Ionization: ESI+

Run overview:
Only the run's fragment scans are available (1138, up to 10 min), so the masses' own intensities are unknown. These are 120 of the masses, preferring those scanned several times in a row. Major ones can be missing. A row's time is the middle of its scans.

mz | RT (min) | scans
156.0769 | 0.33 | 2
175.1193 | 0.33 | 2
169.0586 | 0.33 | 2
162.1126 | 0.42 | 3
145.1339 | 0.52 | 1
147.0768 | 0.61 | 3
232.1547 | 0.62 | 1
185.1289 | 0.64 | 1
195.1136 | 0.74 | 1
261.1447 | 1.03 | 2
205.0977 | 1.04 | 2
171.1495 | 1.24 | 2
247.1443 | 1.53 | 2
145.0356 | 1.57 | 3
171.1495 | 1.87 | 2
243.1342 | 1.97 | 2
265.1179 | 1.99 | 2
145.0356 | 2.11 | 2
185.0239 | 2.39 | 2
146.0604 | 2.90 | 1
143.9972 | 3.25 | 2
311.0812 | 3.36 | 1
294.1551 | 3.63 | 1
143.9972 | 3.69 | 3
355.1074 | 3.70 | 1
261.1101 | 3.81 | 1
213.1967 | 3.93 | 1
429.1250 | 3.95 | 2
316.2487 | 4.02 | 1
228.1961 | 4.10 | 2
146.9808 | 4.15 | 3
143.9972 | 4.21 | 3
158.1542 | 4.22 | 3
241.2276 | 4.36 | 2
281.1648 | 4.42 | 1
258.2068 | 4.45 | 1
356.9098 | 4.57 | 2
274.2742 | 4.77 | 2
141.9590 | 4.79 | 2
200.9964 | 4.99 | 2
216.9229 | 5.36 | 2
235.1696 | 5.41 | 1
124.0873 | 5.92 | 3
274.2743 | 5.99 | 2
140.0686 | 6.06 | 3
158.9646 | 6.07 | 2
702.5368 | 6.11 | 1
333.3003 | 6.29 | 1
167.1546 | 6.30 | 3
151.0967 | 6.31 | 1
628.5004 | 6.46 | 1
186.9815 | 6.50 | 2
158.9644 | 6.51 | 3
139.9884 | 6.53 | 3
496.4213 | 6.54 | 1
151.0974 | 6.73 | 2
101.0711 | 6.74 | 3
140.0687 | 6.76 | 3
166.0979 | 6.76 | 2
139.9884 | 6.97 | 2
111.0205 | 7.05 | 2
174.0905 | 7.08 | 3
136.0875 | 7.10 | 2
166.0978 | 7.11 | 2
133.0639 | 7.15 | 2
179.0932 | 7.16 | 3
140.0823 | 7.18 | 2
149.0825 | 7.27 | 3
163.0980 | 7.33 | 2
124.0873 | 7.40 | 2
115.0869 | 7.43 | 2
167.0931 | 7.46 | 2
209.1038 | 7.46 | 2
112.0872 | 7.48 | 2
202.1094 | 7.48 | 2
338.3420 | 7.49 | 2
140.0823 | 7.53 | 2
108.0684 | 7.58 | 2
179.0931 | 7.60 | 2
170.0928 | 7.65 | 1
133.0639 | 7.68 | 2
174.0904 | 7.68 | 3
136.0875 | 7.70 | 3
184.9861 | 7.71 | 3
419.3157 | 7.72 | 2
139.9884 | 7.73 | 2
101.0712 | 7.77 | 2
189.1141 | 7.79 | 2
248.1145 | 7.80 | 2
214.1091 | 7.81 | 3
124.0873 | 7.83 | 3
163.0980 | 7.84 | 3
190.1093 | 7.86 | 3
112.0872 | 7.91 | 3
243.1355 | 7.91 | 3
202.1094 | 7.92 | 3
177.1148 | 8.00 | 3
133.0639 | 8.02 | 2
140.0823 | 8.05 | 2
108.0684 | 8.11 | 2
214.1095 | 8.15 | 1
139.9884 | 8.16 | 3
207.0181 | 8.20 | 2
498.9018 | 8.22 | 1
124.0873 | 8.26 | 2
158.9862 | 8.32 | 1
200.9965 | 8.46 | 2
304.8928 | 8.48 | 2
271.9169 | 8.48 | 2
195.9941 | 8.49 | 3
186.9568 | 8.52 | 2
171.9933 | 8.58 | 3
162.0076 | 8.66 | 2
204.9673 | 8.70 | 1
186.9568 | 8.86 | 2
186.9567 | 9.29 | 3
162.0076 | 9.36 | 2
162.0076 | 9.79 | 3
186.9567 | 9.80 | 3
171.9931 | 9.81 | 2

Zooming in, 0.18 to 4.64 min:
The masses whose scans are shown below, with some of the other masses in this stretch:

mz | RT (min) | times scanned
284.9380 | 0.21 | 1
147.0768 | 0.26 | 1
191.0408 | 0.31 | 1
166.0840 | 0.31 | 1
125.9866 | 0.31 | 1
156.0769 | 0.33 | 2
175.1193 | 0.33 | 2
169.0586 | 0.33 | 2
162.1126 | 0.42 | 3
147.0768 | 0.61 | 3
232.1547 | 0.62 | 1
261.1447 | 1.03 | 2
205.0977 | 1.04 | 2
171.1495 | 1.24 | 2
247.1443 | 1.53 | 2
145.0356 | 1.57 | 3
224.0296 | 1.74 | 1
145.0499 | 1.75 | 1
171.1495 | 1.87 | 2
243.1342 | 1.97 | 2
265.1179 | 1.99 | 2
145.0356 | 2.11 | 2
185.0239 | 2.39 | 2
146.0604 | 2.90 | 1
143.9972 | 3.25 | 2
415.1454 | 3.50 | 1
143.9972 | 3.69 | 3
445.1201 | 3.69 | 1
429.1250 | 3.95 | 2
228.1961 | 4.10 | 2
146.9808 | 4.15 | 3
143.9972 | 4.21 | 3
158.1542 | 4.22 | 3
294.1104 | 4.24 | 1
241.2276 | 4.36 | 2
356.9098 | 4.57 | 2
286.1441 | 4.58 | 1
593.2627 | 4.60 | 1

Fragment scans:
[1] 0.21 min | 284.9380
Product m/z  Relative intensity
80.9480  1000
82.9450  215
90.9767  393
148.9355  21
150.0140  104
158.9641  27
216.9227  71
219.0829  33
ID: Reads as inorganic or metal-containing ion. Confidence 0.80.

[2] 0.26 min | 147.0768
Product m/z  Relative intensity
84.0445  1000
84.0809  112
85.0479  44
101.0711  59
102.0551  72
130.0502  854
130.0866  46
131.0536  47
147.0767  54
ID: Putatively Glutamine (C5H10N2O3, [M+H]+): NC(=O)CCC(N)C(=O)O.
Annotated peaks:
m/z 147.0767 C5H11N2O3+ (precursor)
m/z 130.0502 C5H8NO3+ loss of NH3
m/z 102.0551 C4H8NO2+ loss of CH3NO
m/z 101.0711 C4H9N2O+ loss of CH2O2
m/z 84.0445 C4H6NO+ loss of CH5NO2

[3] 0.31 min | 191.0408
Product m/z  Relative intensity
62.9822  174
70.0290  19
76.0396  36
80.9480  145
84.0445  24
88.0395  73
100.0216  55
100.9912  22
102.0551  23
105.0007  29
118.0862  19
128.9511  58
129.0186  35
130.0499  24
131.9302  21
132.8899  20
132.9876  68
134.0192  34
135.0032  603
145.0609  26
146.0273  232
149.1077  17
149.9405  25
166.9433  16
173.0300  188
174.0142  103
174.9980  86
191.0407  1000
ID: Elutes with scan 2, and the two masses fit one molecule, C5H10N2O3, as [M+H]+ there and [M+2Na-H]+ here. From this scan alone: Neutral losses: NH3 to 174.0142, H2O to 173.0300. Fragments with one fitting formula: 129.0186 C5H5O4+.

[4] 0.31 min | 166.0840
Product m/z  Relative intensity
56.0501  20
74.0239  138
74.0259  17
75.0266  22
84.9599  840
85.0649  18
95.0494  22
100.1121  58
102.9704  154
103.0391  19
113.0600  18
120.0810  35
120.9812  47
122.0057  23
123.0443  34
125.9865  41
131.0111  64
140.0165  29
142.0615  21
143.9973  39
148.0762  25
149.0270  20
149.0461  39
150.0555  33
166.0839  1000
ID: Composition C7H13NNaO2+; not identified further. Another ion of the same compound would help confirm this.

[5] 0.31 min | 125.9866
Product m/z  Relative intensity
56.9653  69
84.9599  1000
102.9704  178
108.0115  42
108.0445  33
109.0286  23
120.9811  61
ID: Reads as calcium adduct ion (CaC3H4NO2+). Confidence 0.65.

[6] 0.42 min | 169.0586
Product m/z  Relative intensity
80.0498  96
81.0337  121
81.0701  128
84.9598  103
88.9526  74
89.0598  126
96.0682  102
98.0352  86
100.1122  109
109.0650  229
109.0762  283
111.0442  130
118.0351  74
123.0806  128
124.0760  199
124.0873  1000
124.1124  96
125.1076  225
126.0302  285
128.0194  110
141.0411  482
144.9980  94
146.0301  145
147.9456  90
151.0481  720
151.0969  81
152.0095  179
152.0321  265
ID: Appears at about the same time as scan 2, and together they fit one molecule, C5H10N2O3, as [M+H]+ there and [M+Na]+ here. So this ion is probably C5H10N2NaO3+.

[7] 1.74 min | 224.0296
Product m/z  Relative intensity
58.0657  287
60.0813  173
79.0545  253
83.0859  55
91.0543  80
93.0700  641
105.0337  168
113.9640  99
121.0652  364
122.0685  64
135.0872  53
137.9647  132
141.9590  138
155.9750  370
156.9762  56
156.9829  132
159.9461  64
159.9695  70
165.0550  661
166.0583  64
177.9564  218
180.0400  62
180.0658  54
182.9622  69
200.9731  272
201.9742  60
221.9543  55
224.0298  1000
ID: Unknown.

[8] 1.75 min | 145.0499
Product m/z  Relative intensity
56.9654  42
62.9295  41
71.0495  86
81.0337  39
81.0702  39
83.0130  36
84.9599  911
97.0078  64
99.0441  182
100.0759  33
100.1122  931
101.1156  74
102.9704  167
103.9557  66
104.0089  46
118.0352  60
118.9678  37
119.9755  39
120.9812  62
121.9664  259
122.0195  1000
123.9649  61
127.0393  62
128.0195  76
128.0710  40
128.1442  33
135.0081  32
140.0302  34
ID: Composition C6H9O4+; not identified further. Much of the strong signal is not assigned to this ion.

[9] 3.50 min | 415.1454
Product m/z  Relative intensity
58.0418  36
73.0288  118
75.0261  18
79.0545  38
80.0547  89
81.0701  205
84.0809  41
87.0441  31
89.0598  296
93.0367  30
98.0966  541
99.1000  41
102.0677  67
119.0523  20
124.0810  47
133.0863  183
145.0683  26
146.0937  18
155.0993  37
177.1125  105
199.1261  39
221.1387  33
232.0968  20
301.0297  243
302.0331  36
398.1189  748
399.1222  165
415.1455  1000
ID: [M+H]+ of C17H20F6N2O3; best candidate, uncertain: flecainide, O=C(NCC1CCCCN1)c1cc(OCC(F)(F)F)ccc1OCC(F)(F)F. Confidence 0.63. Class: Benzene and substituted derivatives.
Candidates for C17H20F6N2O3 [M+H]+, with the chance of each:
flecainide, O=C(NCC1CCCCN1)c1cc(OCC(F)(F)F)ccc1OCC(F)(F)F, p=0.63
other, p=0.37
Annotated peaks:
m/z 415.1455 C17H21F6N2O3+ (precursor)
m/z 398.1189 C17H18F6NO3+ loss of NH3
m/z 301.0297 C11H7F6O3+
m/z 199.1261 C7H17F2N2O2+
m/z 155.0993 C5H13F2N2O+
m/z 98.0966 C6H12N+
m/z 87.0441 C4H7O2+
m/z 84.0809 C5H10N+
m/z 81.0701 C6H9+
m/z 79.0545 C6H7+
m/z 73.0288 C3H5O2+

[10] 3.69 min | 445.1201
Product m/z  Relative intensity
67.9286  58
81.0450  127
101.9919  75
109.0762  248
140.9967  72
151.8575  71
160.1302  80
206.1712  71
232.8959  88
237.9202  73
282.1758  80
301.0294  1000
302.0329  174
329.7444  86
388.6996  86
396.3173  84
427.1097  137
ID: Ion formula probably C22H23Cl2N4O2+. Confidence 0.74.
Annotated peaks:
m/z 427.1097 C22H21Cl2N4O+ loss of H2O
m/z 301.0294 C16H11Cl2N2+
m/z 140.9967 C4H2ClN4+
m/z 109.0762 C6H9N2+
m/z 81.0450 C4H5N2+

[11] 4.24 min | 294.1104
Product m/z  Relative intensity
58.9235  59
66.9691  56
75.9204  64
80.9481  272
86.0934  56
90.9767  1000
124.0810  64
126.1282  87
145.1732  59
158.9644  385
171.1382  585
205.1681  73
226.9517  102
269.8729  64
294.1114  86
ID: Fragments with one fitting formula: 171.1382 C10H19O2+, 126.1282 C8H16N+.

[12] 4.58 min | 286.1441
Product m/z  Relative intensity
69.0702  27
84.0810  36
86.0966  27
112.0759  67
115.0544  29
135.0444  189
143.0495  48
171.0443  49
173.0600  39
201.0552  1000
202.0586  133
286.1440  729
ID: Piperine, C17H19NO3, [M+H]+, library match (level 2). SMILES O=C(C=CC=Cc1ccc2c(c1)OCO2)N1CCCCC1.
Annotated peaks:
m/z 286.1440 C17H20NO3+ (precursor)
m/z 201.0552 C12H9O3+ (*C(=O)C=CC=Cc1ccc2c(c1)OCO2)
m/z 173.0600 C11H9O2+ (*C=CC=Cc1ccc2c(c1)OCO2)
m/z 171.0443 C11H7O2+
m/z 143.0495 C10H7O+
m/z 135.0444 C8H7O2+
m/z 115.0544 C9H7+
m/z 112.0759 C6H10NO+ (*C(=O)N1CCCCC1)
m/z 86.0966 C5H12N+ (*N1CCCCC1)
m/z 84.0810 C5H10N+ tetrahydropyridinium (piperidine type)
m/z 69.0702 C5H9+

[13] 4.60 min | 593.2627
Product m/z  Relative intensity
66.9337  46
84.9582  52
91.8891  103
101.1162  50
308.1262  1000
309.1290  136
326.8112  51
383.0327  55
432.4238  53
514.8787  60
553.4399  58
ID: Comes out with scan 12, and together they fit one molecule, C17H19NO3, as [M+H]+ there and [2M+Na]+ here. [2M+Na]+ of C17H19NO3; best candidate, uncertain: Piperine, O=C(C=CC=Cc1ccc2c(c1)OCO2)N1CCCCC1. Another ion of the same compound would help confirm this. Confidence 0.56.
Annotated peaks:
m/z 308.1262 C17H19NNaO3+

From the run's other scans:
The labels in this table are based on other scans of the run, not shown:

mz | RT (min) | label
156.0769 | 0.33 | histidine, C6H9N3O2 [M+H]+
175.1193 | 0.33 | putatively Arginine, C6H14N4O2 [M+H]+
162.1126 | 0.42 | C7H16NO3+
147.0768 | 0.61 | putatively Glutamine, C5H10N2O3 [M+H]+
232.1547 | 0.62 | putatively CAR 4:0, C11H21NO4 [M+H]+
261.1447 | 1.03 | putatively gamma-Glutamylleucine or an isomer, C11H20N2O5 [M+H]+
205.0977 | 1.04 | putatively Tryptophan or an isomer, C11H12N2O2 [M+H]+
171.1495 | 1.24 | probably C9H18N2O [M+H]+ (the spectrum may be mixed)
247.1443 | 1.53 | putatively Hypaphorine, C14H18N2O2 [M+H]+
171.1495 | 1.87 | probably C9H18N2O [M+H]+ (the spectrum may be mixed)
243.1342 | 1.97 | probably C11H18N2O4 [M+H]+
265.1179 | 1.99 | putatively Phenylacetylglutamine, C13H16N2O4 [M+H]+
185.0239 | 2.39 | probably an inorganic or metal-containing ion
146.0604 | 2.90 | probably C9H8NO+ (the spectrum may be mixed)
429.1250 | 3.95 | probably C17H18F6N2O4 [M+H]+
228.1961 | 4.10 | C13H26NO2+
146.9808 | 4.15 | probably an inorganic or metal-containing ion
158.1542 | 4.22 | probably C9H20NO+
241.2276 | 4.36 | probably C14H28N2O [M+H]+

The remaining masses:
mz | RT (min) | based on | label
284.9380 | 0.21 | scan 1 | probably an inorganic or metal-containing ion
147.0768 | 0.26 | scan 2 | putatively Glutamine, C5H10N2O3 [M+H]+
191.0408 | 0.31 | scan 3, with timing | probably [M+2Na-H]+ of the molecule that gives 147.0768 (putatively Glutamine)
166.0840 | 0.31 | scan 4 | probably C7H13NNaO2+
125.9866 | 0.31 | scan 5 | probably a calcium adduct ion
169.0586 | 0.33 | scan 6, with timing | probably [M+Na]+ of the molecule that gives 147.0768 (putatively Glutamine)
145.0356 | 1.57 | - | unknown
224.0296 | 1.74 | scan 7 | unknown
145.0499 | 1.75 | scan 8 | probably C6H9O4+ (the spectrum may be mixed)
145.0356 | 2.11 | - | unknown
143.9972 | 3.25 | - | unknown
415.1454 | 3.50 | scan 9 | tentatively flecainide, C17H20F6N2O3 [M+H]+
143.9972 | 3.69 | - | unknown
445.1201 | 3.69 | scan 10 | tentatively C22H23Cl2N4O2+
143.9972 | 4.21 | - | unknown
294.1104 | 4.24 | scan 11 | unknown
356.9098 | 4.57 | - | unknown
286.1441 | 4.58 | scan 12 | putatively Piperine, C17H19NO3 [M+H]+
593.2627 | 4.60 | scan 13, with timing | probably [2M+Na]+ of the molecule that gives 286.1441 (putatively Piperine)

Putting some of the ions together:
- At 0.26 min, 3 masses probably come from one molecule, putatively Glutamine (C5H10N2O3): 147.0768 [M+H]+, 169.0586 [M+Na]+ and 191.0408 [M+2Na-H]+.
- At 4.58 min, 2 masses probably come from one molecule, putatively Piperine (C17H19NO3): 286.1441 [M+H]+ and 593.2627 [2M+Na]+.